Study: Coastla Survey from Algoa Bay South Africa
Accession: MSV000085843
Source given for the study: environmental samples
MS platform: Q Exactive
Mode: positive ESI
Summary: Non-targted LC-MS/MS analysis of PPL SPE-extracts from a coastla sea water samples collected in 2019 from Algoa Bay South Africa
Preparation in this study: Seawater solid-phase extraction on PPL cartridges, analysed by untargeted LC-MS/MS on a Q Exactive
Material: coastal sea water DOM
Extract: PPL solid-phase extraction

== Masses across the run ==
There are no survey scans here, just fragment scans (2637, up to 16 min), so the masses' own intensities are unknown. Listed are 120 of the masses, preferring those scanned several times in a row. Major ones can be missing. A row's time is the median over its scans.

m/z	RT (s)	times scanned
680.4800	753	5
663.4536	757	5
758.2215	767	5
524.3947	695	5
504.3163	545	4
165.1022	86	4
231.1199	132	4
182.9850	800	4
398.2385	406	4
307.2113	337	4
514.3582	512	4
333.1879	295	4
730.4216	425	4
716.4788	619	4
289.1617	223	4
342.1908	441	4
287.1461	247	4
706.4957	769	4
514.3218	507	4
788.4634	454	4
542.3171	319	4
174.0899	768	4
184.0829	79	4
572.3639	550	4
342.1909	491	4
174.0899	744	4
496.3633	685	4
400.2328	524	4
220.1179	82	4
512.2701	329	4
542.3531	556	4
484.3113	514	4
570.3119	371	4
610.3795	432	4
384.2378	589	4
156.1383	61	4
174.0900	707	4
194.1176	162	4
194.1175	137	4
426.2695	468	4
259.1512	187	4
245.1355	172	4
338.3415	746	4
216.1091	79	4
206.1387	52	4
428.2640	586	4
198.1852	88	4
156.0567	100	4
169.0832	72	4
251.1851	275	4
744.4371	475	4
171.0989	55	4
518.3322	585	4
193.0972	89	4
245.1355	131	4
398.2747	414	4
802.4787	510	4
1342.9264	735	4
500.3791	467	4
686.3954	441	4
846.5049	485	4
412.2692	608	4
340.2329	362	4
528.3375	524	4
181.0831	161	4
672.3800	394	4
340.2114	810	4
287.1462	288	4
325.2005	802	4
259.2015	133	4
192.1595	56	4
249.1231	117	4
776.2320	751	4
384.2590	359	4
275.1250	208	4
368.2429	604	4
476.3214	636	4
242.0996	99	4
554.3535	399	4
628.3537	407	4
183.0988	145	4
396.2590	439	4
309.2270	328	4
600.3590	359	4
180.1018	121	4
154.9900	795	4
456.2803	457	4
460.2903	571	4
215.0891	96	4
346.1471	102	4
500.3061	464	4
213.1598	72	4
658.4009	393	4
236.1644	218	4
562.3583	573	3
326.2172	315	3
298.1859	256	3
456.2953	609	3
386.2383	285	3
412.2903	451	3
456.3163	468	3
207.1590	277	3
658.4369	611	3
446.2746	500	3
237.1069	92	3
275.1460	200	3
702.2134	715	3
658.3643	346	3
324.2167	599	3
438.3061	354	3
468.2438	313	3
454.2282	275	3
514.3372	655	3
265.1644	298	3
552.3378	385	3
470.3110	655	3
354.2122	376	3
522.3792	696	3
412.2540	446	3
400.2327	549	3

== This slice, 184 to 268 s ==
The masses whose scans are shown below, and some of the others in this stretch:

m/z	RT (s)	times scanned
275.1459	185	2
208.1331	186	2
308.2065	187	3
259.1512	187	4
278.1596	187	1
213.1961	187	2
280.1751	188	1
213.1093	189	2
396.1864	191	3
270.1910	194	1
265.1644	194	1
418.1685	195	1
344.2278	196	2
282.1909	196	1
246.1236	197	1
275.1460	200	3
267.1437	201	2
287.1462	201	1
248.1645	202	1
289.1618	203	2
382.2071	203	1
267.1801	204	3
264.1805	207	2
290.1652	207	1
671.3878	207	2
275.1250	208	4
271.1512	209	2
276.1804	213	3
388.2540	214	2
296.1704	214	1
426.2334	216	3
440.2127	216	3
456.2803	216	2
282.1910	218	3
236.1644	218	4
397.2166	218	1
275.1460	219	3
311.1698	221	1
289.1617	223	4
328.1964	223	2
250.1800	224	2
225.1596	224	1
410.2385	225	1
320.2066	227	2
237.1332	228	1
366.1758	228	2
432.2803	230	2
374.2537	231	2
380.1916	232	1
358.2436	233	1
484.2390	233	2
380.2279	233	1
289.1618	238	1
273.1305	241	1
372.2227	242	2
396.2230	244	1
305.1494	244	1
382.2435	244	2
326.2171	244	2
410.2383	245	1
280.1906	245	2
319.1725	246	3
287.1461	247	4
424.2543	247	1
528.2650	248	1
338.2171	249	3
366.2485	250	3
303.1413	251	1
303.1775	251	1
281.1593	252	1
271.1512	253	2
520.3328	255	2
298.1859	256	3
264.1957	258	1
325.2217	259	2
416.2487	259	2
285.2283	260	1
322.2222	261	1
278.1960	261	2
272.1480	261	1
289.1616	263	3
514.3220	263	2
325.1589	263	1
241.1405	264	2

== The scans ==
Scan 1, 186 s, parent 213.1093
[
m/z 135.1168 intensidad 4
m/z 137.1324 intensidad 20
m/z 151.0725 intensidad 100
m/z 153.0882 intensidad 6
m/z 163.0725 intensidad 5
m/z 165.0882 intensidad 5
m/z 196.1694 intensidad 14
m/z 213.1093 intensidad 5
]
The ion is C9H18NaO4+. Another ion of the same compound would help confirm this.
Peak assignments:
151.0725 = C7H12NaO2+ (loss of C2H6O2)
153.0882 = C7H14NaO2+ (loss of C2H4O2)
165.0882 = C8H14NaO2+ (loss of CH4O2)
213.1093 = precursor

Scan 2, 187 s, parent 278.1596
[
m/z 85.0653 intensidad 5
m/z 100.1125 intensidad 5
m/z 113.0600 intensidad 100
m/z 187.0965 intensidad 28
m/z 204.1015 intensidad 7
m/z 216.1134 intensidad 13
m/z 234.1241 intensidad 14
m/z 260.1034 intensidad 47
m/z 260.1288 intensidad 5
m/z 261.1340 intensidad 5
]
Ion formula probably C12H24NO6+.
Peak assignments:
85.0653 = C5H9O+
100.1125 = C6H14N+
113.0600 = C6H9O2+
187.0965 = C9H15O4+ (loss of C3H9NO2)
261.1340 = C12H21O6+ (loss of NH3)

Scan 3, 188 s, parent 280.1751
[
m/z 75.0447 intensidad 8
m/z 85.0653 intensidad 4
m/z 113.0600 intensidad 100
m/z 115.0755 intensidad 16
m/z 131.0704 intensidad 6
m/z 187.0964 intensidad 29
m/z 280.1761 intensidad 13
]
Likely formula C12H22O6 ([M+NH4]+, ion C12H26NO6+).
Peak assignments:
75.0447 = C3H7O2+
85.0653 = C5H9O+
113.0600 = C6H9O2+
115.0755 = C6H11O2+
131.0704 = C6H11O3+
187.0964 = C9H15O4+
280.1761 = precursor

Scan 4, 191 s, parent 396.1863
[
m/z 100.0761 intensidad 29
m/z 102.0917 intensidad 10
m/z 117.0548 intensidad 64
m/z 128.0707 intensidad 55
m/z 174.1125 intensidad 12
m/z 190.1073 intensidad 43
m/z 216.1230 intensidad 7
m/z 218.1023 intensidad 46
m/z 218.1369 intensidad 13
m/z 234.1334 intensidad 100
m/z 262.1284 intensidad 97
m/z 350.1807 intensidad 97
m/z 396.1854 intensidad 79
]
The ion is C16H30NO10+. Class: Carboxylic acids and derivatives.
Peak assignments:
100.0761 = C5H10NO+
102.0917 = C5H12NO+
117.0548 = C5H9O3+
128.0707 = C6H10NO2+
174.1125 = C8H16NO3+
190.1073 = C8H16NO4+
216.1230 = C10H18NO4+
218.1023 = C9H16NO5+
234.1334 = C10H20NO5+
262.1284 = C11H20NO6+
350.1807 = C15H28NO8+ (loss of CH2O2)
396.1854 = precursor

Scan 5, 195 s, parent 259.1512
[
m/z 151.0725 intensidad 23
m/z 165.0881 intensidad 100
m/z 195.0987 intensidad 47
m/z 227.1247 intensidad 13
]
Likely formula C9H18N6O3 ([M+H]+, ion C9H19N6O3+). Class: Triazines.
Peak assignments:
165.0881 = C6H9N6+
195.0987 = C7H11N6O+
227.1247 = C8H15N6O2+ (loss of CH4O)
Candidates for C9H18N6O3 [M+H]+, with the chance of each:
COCNc1nc(NCOC)nc(NCOC)n1 45%
COCNc1nc(N)nc(N(COC)COC)n1 24%
not listed 31%

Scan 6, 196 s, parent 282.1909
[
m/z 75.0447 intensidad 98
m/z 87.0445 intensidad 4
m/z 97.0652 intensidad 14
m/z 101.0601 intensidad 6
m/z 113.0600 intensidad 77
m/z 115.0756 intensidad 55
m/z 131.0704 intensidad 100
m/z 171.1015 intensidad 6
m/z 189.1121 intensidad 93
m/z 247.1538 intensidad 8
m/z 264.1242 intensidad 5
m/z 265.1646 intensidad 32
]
Likely formula C12H24O6 ([M+NH4]+, ion C12H28NO6+).
Peak assignments:
75.0447 = C3H7O2+
87.0445 = C4H7O2+
97.0652 = C6H9O+
101.0601 = C5H9O2+
113.0600 = C6H9O2+
115.0756 = C6H11O2+
131.0704 = C6H11O3+
171.1015 = C9H15O3+
189.1121 = C9H17O4+
247.1538 = C12H23O5+ (loss of H2O + NH3)
265.1646 = C12H25O6+ (loss of NH3)

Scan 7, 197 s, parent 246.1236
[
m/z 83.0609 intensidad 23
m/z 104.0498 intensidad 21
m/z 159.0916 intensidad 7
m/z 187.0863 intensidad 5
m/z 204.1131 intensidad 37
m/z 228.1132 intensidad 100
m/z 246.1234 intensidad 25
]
4-Acetamidoantipyrine, C13H15N3O2, [M+H]+, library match (level 2). SMILES CC(=O)Nc1c(C)n(C)n(-c2ccccc2)c1=O. (Azoles).
Peak assignments:
83.0609 = C4H7N2+
104.0498 = C7H6N+
159.0916 = C10H11N2+ (loss of C3H5NO2)
187.0863 = C11H11N2O+ (*c1c(C)n(C)n(-c2ccccc2)c1=O)
204.1131 = C11H14N3O+ (loss of C2H2O)
228.1132 = C13H14N3O+ (loss of H2O)
246.1234 = precursor

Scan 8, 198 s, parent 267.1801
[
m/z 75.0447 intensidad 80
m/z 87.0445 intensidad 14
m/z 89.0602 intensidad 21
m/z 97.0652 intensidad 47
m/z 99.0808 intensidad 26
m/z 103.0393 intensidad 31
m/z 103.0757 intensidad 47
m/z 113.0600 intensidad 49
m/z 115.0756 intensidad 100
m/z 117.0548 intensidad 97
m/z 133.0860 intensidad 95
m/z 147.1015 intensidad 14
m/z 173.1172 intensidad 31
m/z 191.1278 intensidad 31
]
The ion is C12H27O6+.
Peak assignments:
75.0447 = C3H7O2+
87.0445 = C4H7O2+
89.0602 = C4H9O2+
97.0652 = C6H9O+
99.0808 = C6H11O+
103.0393 = C4H7O3+
103.0757 = C5H11O2+
113.0600 = C6H9O2+
115.0756 = C6H11O2+
117.0548 = C5H9O3+
133.0860 = C6H13O3+
147.1015 = C7H15O3+
173.1172 = C9H17O3+
191.1278 = C9H19O4+ (loss of C3H8O2)

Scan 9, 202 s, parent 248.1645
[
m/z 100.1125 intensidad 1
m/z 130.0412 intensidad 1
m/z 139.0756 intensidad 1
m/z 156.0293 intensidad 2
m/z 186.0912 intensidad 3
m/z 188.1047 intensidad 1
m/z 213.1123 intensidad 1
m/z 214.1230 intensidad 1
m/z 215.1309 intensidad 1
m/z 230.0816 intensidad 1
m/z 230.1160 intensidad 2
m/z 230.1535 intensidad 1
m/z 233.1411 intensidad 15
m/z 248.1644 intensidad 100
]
Likely formula C15H21NO2 ([M+H]+, ion C15H22NO2+).
Peak assignments:
100.1125 = C6H14N+
139.0756 = C8H11O2+
186.0912 = C12H12NO+
214.1230 = C14H16NO+
230.1535 = C15H20NO+ (loss of H2O)
233.1411 = C14H19NO2+•
248.1644 = precursor

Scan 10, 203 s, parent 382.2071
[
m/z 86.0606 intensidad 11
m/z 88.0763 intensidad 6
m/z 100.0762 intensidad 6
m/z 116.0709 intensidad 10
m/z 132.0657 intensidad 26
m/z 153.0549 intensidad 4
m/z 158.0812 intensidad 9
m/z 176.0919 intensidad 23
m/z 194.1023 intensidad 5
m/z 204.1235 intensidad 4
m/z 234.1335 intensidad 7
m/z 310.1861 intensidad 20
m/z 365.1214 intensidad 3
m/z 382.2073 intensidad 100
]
Ion formula probably C16H32NO9+. This scan alone may not settle the call.
Peak assignments:
86.0606 = C4H8NO+
88.0763 = C4H10NO+
100.0762 = C5H10NO+
116.0709 = C5H10NO2+
132.0657 = C5H10NO3+
153.0549 = C8H9O3+
158.0812 = C7H12NO3+
176.0919 = C7H14NO4+
194.1023 = C7H16NO5+
204.1235 = C9H18NO4+
234.1335 = C10H20NO5+
310.1861 = C13H28NO7+ (loss of C3H4O2)
382.2073 = precursor

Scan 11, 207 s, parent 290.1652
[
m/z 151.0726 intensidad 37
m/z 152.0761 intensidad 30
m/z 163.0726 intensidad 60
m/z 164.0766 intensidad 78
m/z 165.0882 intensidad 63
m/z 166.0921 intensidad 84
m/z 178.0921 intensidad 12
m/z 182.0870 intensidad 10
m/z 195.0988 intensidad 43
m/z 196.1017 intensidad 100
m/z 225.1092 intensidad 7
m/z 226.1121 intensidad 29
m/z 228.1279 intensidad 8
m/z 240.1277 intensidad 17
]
Ion formula probably C10H21N6O4+. The selected precursor is its M+1 isotope peak.

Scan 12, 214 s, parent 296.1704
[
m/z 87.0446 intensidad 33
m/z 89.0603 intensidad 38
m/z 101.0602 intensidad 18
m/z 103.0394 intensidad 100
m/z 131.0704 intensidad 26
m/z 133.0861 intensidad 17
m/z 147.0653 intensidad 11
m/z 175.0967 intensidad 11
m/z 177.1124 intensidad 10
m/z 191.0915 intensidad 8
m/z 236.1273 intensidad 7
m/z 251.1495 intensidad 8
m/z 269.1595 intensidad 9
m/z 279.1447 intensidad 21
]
The ion is C12H26NO7+.
Peak assignments:
87.0446 = C4H7O2+
89.0603 = C4H9O2+
101.0602 = C5H9O2+
103.0394 = C4H7O3+
131.0704 = C6H11O3+
133.0861 = C6H13O3+
147.0653 = C6H11O4+
175.0967 = C8H15O4+
177.1124 = C8H17O4+
191.0915 = C8H15O5+
251.1495 = C11H23O6+ (loss of CH3NO)
269.1595 = C11H25O7+ (loss of HCN)
279.1447 = C12H23O7+ (loss of NH3)

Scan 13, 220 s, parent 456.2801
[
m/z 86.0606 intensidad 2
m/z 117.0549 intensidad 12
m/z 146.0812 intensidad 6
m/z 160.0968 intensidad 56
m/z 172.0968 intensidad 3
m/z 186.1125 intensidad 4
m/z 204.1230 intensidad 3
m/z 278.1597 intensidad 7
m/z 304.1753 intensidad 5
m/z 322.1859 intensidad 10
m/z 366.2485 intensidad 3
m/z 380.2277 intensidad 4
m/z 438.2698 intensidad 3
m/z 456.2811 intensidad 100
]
Ion formula probably C20H42NO10+.
Peak assignments:
86.0606 = C4H8NO+
117.0549 = C5H9O3+
146.0812 = C6H12NO3+
160.0968 = C7H14NO3+
172.0968 = C8H14NO3+
186.1125 = C9H16NO3+
204.1230 = C9H18NO4+
278.1597 = C12H24NO6+
322.1859 = C14H28NO7+
366.2485 = C17H36NO7+ (loss of C3H6O3)
380.2277 = C17H34NO8+ (loss of C3H8O2)
438.2698 = C20H40NO9+ (loss of H2O)
456.2811 = precursor

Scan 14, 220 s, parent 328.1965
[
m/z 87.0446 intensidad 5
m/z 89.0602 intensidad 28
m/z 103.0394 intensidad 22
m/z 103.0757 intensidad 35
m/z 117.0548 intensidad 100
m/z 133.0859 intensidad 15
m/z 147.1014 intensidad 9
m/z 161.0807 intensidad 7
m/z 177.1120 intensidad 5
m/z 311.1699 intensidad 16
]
Likely COC(=O)COCCOCCOCCOCCOCCO (C13H26O8, [M+NH4]+).
Peak assignments:
87.0446 = C4H7O2+
89.0602 = C4H9O2+ (*CCOCCO)
103.0394 = C4H7O3+
103.0757 = C5H11O2+
117.0548 = C5H9O3+
133.0859 = C6H13O3+ (*CCOCCOCCO)
147.1014 = C7H15O3+
161.0807 = C7H13O4+
177.1120 = C8H17O4+ (*CCOCCOCCOCCO)
311.1699 = C13H27O8+ (loss of NH3)
Candidates for C13H26O8 [M+NH4]+, with the chance of each:
COC(=O)COCCOCCOCCOCCOCCO 71%
not listed 29%

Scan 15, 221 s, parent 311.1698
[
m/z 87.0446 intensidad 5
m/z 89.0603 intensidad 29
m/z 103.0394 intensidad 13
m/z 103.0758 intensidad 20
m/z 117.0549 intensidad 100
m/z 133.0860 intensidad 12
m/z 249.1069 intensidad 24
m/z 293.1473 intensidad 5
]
Elutes with scan 14, and together they fit one molecule, C13H26O8, as [M+NH4]+ there and [M+H]+ here. So this ion is probably C13H27O8+.
Peak assignments:
87.0446 = C4H7O2+
89.0603 = C4H9O2+
103.0394 = C4H7O3+
103.0758 = C5H11O2+
117.0549 = C5H9O3+
133.0860 = C6H13O3+

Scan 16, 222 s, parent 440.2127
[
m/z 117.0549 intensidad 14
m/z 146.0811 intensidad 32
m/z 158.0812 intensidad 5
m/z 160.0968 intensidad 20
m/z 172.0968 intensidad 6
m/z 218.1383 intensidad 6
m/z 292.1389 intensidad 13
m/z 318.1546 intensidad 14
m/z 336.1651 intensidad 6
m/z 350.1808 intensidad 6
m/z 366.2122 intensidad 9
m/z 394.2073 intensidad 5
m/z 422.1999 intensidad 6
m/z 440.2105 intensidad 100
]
Likely formula C18H33NO11 ([M+H]+, ion C18H34NO11+).
Peak assignments:
117.0549 = C5H9O3+
146.0811 = C6H12NO3+
158.0812 = C7H12NO3+
160.0968 = C7H14NO3+
172.0968 = C8H14NO3+
218.1383 = C10H20NO4+
292.1389 = C12H22NO7+
318.1546 = C14H24NO7+
336.1651 = C14H26NO8+
350.1808 = C15H28NO8+ (loss of C3H6O3)
366.2122 = C16H32NO8+ (loss of C2H2O3)
394.2073 = C17H32NO9+ (loss of CH2O2)
440.2105 = precursor

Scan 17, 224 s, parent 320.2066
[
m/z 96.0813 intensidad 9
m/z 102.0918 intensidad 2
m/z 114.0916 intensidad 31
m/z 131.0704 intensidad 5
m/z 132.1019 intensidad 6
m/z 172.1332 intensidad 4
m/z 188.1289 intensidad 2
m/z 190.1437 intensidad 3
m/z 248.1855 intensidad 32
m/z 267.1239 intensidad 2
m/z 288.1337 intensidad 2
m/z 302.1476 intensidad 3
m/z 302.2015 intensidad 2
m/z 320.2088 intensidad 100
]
The ion is C15H30NO6+.
Peak assignments:
96.0813 = C6H10N+
102.0918 = C5H12NO+
114.0916 = C6H12NO+
131.0704 = C6H11O3+
132.1019 = C6H14NO2+
172.1332 = C9H18NO2+
188.1289 = C9H18NO3+
190.1437 = C9H20NO3+
248.1855 = C12H26NO4+ (loss of C3H4O2)
320.2088 = precursor

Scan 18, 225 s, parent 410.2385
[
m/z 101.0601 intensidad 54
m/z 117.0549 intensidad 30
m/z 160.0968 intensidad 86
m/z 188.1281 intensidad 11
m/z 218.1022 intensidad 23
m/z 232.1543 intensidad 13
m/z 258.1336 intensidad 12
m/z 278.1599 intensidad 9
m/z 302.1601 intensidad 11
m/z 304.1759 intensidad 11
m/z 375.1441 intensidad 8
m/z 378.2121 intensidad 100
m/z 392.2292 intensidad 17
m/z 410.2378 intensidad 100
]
Precursor ion composition C18H36NO9+; no structure assigned.
Peak assignments:
101.0601 = C5H9O2+
117.0549 = C5H9O3+
160.0968 = C7H14NO3+
188.1281 = C9H18NO3+
218.1022 = C9H16NO5+
232.1543 = C11H22NO4+
278.1599 = C12H24NO6+
304.1759 = C14H26NO6+
378.2121 = C17H32NO8+ (loss of CH4O)
392.2292 = C18H34NO8+ (loss of H2O)
410.2378 = precursor

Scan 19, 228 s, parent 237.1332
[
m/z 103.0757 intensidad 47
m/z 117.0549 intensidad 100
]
Likely formula C10H20O6 ([M+H]+, ion C10H21O6+). Class: Carboxylic acids and derivatives.
Peak assignments:
103.0757 = C5H11O2+
117.0549 = C5H9O3+
Candidates for C10H20O6 [M+H]+, with the chance of each:
methyl 2-[2-[2-(2-methoxyethoxy)ethoxy]ethoxy]acetate, COCCOCCOCCOCC(=O)OC 39%
2-[2-(2-methoxyethoxy)ethoxy]ethyl 2-methoxyacetate, COCCOCCOCCOC(=O)COC 24%
not listed 37%

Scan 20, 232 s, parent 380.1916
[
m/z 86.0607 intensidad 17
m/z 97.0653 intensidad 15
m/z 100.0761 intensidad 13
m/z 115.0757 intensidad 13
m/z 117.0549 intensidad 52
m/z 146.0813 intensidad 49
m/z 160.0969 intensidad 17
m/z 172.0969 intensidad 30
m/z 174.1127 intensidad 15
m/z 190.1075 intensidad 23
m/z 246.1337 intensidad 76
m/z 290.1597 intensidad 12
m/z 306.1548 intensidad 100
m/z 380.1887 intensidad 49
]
Likely formula C16H29NO9 ([M+H]+, ion C16H30NO9+).
Peak assignments:
86.0607 = C4H8NO+
97.0653 = C6H9O+
100.0761 = C5H10NO+
115.0757 = C6H11O2+
117.0549 = C5H9O3+
146.0813 = C6H12NO3+
160.0969 = C7H14NO3+
172.0969 = C8H14NO3+
174.1127 = C8H16NO3+
190.1075 = C8H16NO4+
246.1337 = C11H20NO5+
290.1597 = C13H24NO6+ (loss of C3H6O3)
306.1548 = C13H24NO7+ (loss of C3H6O2)
380.1887 = precursor

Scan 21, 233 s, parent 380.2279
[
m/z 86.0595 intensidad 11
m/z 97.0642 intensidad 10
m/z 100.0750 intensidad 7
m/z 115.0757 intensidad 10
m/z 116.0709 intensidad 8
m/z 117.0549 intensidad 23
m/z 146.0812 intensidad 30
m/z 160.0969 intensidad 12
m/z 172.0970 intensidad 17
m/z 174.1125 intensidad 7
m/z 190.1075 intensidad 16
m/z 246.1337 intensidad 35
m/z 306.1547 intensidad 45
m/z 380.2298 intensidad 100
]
Ion formula probably C17H34NO8+.
Peak assignments:
86.0595 = C4H8NO+
97.0642 = C6H9O+
100.0750 = C5H10NO+
115.0757 = C6H11O2+
116.0709 = C5H10NO2+
117.0549 = C5H9O3+
146.0812 = C6H12NO3+
160.0969 = C7H14NO3+
172.0970 = C8H14NO3+
174.1125 = C8H16NO3+
190.1075 = C8H16NO4+
246.1337 = C11H20NO5+
306.1547 = C13H24NO7+ (loss of C4H10O)
380.2298 = precursor

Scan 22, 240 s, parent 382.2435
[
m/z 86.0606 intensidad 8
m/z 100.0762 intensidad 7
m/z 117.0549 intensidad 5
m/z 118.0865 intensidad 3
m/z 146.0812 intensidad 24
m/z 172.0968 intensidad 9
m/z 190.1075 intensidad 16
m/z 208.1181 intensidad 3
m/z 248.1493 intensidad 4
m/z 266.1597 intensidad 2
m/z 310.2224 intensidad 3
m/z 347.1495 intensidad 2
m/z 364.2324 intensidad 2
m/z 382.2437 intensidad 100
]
Precursor ion composition C17H36NO8+; no structure assigned.
Peak assignments:
86.0606 = C4H8NO+
100.0762 = C5H10NO+
117.0549 = C5H9O3+
118.0865 = C5H12NO2+
146.0812 = C6H12NO3+
172.0968 = C8H14NO3+
190.1075 = C8H16NO4+
208.1181 = C8H18NO5+
248.1493 = C11H22NO5+
266.1597 = C11H24NO6+
310.2224 = C14H32NO6+ (loss of C3H4O2)
364.2324 = C17H34NO7+ (loss of H2O)
382.2437 = precursor

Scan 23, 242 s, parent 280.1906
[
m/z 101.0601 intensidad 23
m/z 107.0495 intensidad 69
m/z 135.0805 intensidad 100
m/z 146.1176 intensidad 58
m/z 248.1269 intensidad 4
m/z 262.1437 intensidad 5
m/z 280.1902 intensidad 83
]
Likely formula C16H25NO3 ([M+H]+, ion C16H26NO3+).
Peak assignments:
101.0601 = C5H9O2+
107.0495 = C7H7O+
135.0805 = C9H11O+
146.1176 = C7H16NO2+
280.1902 = precursor

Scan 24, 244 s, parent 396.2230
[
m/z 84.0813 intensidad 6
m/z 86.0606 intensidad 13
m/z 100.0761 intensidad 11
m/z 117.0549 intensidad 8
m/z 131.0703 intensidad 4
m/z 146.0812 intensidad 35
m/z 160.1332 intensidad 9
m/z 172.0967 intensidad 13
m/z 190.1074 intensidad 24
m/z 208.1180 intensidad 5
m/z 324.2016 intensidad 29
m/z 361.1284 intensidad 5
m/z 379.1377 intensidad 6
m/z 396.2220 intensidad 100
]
Formula candidates: C17H34NO9+, score 0.79. If C17H34NO9+: assigned ions: 324.2016 C14H30NO7+, 208.1180 C8H18NO5+, 190.1074 C8H16NO4+, 172.0967 C8H14NO3+, 160.1332 C8H18NO2+, 131.0703 C6H11O3+, 117.0549 C5H9O3+. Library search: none.

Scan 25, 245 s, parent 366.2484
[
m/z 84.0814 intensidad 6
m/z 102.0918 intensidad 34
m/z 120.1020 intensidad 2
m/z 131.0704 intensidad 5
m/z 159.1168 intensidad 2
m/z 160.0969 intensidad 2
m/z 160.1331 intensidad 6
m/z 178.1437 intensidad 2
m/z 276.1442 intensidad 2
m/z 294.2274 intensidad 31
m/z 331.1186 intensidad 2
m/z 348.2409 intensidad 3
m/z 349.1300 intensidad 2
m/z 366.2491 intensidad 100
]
Ion formula probably C17H36NO7+.
Peak assignments:
84.0814 = C5H10N+
102.0918 = C5H12NO+
120.1020 = C5H14NO2+
131.0704 = C6H11O3+
159.1168 = C12H15+
160.0969 = C7H14NO3+
160.1331 = C8H18NO2+
178.1437 = C8H20NO3+
294.2274 = C14H32NO5+ (loss of C3H4O2)
366.2491 = precursor

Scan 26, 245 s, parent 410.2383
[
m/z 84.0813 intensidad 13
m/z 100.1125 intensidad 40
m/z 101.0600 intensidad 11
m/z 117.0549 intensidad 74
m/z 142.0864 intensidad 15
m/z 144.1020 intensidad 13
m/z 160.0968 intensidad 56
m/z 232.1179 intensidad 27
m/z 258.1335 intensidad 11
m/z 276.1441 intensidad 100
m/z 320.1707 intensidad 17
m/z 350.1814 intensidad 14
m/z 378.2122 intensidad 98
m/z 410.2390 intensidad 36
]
Precursor loses CH4O to 378.2122. Formula candidates: C18H36NO9+, score 0.84. If C18H36NO9+: fragments: 378.2122 C17H32NO8+, 350.1814 C15H28NO8+, 320.1707 C14H26NO7+, 276.1441 C12H22NO6+, 232.1179 C10H18NO5+, 160.0968 C7H14NO3+, 117.0549 C5H9O3+, 101.0600 C5H9O2+. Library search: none.

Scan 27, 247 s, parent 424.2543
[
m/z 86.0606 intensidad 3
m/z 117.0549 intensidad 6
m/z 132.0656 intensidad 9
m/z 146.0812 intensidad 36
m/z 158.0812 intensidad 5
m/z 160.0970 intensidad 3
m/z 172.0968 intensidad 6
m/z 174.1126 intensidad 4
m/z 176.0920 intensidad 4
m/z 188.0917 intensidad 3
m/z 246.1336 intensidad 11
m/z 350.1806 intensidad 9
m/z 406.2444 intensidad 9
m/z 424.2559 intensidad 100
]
The ion is best explained as C19H38NO9+.
Peak assignments:
86.0606 = C4H8NO+
117.0549 = C5H9O3+
132.0656 = C5H10NO3+
146.0812 = C6H12NO3+
158.0812 = C7H12NO3+
160.0970 = C7H14NO3+
172.0968 = C8H14NO3+
174.1126 = C8H16NO3+
176.0920 = C7H14NO4+
188.0917 = C8H14NO4+
246.1336 = C11H20NO5+
350.1806 = C15H28NO8+ (loss of C4H10O)
406.2444 = C19H36NO8+ (loss of H2O)
424.2559 = precursor

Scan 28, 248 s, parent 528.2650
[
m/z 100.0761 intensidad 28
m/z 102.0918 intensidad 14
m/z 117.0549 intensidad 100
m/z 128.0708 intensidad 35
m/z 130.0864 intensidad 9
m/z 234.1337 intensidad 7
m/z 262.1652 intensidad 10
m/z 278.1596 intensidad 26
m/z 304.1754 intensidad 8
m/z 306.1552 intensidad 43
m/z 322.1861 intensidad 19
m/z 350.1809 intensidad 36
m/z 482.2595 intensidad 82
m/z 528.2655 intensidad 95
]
The ion is C22H42NO13+.
Peak assignments:
100.0761 = C5H10NO+
102.0918 = C5H12NO+
117.0549 = C5H9O3+
128.0708 = C6H10NO2+
130.0864 = C6H12NO2+
234.1337 = C10H20NO5+
262.1652 = C12H24NO5+
278.1596 = C12H24NO6+
304.1754 = C14H26NO6+
306.1552 = C13H24NO7+
322.1861 = C14H28NO7+
350.1809 = C15H28NO8+
482.2595 = C21H40NO11+ (loss of CH2O2)
528.2655 = precursor

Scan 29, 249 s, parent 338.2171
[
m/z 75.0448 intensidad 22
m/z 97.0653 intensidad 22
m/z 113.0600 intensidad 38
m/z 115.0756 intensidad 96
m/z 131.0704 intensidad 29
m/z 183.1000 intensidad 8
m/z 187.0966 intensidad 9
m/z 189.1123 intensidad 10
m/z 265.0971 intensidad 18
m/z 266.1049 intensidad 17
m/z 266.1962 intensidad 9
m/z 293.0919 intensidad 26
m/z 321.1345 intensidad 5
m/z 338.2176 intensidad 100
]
Likely formula C15H28O7 ([M+NH4]+, ion C15H32NO7+).
Peak assignments:
75.0448 = C3H7O2+
97.0653 = C6H9O+
113.0600 = C6H9O2+
115.0756 = C6H11O2+
131.0704 = C6H11O3+
189.1123 = C9H17O4+
266.1962 = C12H28NO5+ (loss of C3H4O2)
338.2176 = precursor
Candidates for C15H28O7 [M+NH4]+, with the chance of each:
1,3-bis[(2,2-dimethyl-1,3-dioxan-5-yl)oxy]propan-2-ol, CC1(C)OCC(OCC(O)COC2COC(C)(C)OC2)CO1 20%
1,3-bis[(2,2-dimethyl-1,3-dioxolan-4-yl)methoxy]propan-2-ol, CC1(C)OCC(COCC(O)COCC2COC(C)(C)O2)O1 11%
not listed 69%

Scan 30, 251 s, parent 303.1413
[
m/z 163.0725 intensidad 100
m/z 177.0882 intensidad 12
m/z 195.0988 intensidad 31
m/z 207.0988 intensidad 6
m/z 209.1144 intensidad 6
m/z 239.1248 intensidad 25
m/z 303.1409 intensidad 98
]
Likely formula C12H24O7 ([M+Na]+, ion C12H24NaO7+). Another ion of the same compound would help confirm this.
Peak assignments:
195.0988 = C9H16NaO3+
209.1144 = C10H18NaO3+ (loss of C2H6O4)
239.1248 = C11H20NaO4+ (loss of CH2O2 + H2O)
303.1409 = precursor

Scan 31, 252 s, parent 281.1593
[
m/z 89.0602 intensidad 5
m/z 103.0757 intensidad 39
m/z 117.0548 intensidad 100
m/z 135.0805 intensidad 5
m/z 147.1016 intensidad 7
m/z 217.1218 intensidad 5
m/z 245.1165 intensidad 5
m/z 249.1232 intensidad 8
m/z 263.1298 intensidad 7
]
Elutes with scan 30, and the two masses fit one molecule, C12H24O7, as [M+Na]+ there and [M+H]+ here. The ion is then C12H25O7+.
Peak assignments:
89.0602 = C4H9O2+
103.0757 = C5H11O2+
117.0548 = C5H9O3+
135.0805 = C9H11O+
147.1016 = C7H15O3+

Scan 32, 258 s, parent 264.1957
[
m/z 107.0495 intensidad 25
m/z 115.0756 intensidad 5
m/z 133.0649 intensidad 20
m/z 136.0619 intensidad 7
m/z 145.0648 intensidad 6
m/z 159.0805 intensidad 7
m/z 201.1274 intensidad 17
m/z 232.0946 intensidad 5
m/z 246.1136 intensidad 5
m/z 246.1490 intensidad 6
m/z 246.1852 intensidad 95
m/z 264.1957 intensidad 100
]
Level 3: C16H25NO2 | [M+H]+ | Desvenlafaxine or isomer | CN(C)CC(c1ccc(O)cc1)C1(O)CCCCC1. Belongs to Organic oxygen compounds > Organooxygen compounds.
Peak assignments:
133.0649 = C9H9O+
145.0648 = C10H9O+
201.1274 = C14H17O+
246.1852 = C16H24NO+ (loss of H2O)
264.1957 = precursor

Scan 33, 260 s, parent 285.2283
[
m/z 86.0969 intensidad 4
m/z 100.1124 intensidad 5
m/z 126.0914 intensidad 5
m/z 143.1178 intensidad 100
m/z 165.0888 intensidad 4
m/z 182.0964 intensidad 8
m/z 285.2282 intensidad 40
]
Ion formula probably C14H29N4O2+.
Peak assignments:
86.0969 = C5H12N+
100.1124 = C6H14N+
126.0914 = C7H12NO+
143.1178 = C7H15N2O+
285.2282 = precursor

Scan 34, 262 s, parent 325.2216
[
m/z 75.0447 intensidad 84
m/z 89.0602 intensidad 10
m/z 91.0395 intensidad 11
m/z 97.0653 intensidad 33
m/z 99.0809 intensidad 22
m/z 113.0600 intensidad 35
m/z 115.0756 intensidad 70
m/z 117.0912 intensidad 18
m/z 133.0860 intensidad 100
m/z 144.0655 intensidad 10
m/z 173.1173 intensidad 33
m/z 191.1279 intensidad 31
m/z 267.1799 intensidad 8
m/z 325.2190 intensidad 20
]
Likely formula C15H32O7 ([M+H]+, ion C15H33O7+).
Peak assignments:
75.0447 = C3H7O2+
89.0602 = C4H9O2+
91.0395 = C3H7O3+
97.0653 = C6H9O+
99.0809 = C6H11O+
113.0600 = C6H9O2+
115.0756 = C6H11O2+
117.0912 = C6H13O2+
133.0860 = C6H13O3+
173.1173 = C9H17O3+
191.1279 = C9H19O4+
267.1799 = C12H27O6+ (loss of C3H6O)
325.2190 = precursor

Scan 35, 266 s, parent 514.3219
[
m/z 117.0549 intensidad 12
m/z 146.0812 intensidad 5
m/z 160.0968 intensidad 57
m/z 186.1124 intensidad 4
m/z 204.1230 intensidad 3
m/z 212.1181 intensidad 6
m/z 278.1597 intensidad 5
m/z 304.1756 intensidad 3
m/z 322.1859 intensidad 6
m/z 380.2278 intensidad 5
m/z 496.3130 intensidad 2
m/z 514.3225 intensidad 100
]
Ion formula probably C23H48NO11+.
Peak assignments:
117.0549 = C5H9O3+
146.0812 = C6H12NO3+
160.0968 = C7H14NO3+
186.1124 = C9H16NO3+
204.1230 = C9H18NO4+
278.1597 = C12H24NO6+
322.1859 = C14H28NO7+
380.2278 = C17H34NO8+
496.3130 = C23H46NO10+ (loss of H2O)
514.3225 = precursor

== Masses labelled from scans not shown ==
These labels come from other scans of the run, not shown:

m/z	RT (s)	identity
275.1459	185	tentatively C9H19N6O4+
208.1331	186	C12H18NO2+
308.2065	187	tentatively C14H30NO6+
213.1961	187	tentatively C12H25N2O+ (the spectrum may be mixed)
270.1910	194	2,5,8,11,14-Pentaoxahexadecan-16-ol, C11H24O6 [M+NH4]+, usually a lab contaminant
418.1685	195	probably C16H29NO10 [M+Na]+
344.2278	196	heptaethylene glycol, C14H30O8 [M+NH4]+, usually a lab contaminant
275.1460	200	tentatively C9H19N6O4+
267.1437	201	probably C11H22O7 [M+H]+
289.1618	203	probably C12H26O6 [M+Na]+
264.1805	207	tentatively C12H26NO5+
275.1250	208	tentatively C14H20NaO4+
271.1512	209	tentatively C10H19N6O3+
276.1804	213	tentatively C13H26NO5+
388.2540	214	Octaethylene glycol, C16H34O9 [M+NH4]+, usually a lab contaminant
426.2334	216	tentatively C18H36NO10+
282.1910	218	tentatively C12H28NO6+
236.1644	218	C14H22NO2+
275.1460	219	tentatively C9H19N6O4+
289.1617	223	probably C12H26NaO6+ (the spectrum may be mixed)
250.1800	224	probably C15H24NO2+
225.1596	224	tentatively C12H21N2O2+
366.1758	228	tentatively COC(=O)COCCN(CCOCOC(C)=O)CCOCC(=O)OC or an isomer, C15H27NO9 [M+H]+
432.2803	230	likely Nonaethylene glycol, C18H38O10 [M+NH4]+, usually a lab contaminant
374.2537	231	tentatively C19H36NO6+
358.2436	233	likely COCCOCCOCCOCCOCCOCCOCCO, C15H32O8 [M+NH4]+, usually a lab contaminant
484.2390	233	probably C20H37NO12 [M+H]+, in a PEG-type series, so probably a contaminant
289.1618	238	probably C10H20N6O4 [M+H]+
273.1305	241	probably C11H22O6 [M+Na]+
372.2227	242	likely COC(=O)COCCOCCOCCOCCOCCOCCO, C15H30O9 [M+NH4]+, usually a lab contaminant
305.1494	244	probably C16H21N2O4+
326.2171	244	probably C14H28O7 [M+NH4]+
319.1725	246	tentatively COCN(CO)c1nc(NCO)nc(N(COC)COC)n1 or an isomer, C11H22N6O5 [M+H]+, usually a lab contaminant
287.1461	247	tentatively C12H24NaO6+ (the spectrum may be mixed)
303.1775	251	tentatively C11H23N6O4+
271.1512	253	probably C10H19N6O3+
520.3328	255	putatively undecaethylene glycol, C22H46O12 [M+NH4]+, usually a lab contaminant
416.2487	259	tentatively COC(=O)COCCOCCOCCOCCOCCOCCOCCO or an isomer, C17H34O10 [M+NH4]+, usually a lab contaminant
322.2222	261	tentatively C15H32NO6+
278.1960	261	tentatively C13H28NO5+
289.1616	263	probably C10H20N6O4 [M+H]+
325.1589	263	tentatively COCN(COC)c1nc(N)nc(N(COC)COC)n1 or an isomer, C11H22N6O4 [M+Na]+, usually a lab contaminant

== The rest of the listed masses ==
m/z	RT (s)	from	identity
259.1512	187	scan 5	probably C9H18N6O3 [M+H]+
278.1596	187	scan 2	tentatively C12H24NO6+
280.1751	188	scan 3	probably C12H22O6 [M+NH4]+
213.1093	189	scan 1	probably C9H18NaO4+
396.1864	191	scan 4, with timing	probably [M+H]+ of the molecule that gives 418.1685 (C16H29NO10)
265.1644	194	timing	probably [M+H]+ of the molecule that gives 282.1909 (C12H24O6)
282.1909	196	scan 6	probably C12H24O6 [M+NH4]+
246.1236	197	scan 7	putatively 4-Acetamidoantipyrine, C13H15N3O2 [M+H]+
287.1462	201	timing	probably [M+Na]+ of the molecule that gives 282.1909 (C12H24O6)
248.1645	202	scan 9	probably C15H21NO2 [M+H]+
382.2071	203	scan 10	tentatively C16H32NO9+
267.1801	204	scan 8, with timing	probably [M+H]+ of the molecule that gives 289.1618 (C12H26O6)
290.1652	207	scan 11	perhaps an isotope peak of C10H21N6O4+
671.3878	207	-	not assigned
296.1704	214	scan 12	C12H26NO7+
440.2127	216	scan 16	probably C18H33NO11 [M+H]+, in a PEG-type series, so probably a contaminant
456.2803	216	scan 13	tentatively C20H42NO10+
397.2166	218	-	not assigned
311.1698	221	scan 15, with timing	probably [M+H]+ of the molecule that gives 328.1964 (likely COC(=O)COCCOCCOCCOCCOCCO), usually a lab contaminant
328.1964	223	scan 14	likely COC(=O)COCCOCCOCCOCCOCCO, C13H26O8 [M+NH4]+, usually a lab contaminant
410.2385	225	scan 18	C18H36NO9+
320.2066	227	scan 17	C15H30NO6+
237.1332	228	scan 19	probably C10H20O6 [M+H]+
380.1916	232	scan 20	probably C16H29NO9 [M+H]+
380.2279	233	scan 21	tentatively C17H34NO8+
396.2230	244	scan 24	not assigned
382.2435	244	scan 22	C17H36NO8+
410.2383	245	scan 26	not assigned
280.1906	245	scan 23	probably C16H25NO3 [M+H]+
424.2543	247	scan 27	C19H38NO9+
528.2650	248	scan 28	C22H42NO13+, in a PEG-type series, so probably a contaminant
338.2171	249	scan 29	probably C15H28O7 [M+NH4]+
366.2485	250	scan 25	tentatively C17H36NO7+
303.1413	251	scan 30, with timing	probably [M+Na]+ of the molecule that gives 281.1593 (C12H24O7)
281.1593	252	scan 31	probably C12H24O7 [M+H]+
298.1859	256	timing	probably [M+NH4]+ of the molecule that gives 281.1593 (C12H24O7)
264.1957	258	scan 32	tentatively Desvenlafaxine or an isomer, C16H25NO2 [M+H]+
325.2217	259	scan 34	probably C15H32O7 [M+H]+
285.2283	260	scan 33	tentatively C14H29N4O2+
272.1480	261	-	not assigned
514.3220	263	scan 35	tentatively C23H48NO11+
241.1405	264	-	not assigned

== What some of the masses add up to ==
- At 195 s, 2 masses probably come from one molecule, C16H29NO10: 418.1685 [M+Na]+ and 396.1864 [M+H]+.
- At 196 s, 3 masses probably come from one molecule, C12H24O6: 282.1909 [M+NH4]+, 265.1644 [M+H]+ and 287.1462 [M+Na]+.
- At 203 s, 2 masses probably come from one molecule, C12H26O6: 289.1618 [M+Na]+ and 267.1801 [M+H]+.
- At 223 s, 2 masses probably come from one molecule, likely COC(=O)COCCOCCOCCOCCOCCO (C13H26O8), usually a lab contaminant: 328.1964 [M+NH4]+ and 311.1698 [M+H]+.
- At 252 s, 3 masses probably come from one molecule, C12H24O7: 281.1593 [M+H]+, 303.1413 [M+Na]+ and 298.1859 [M+NH4]+.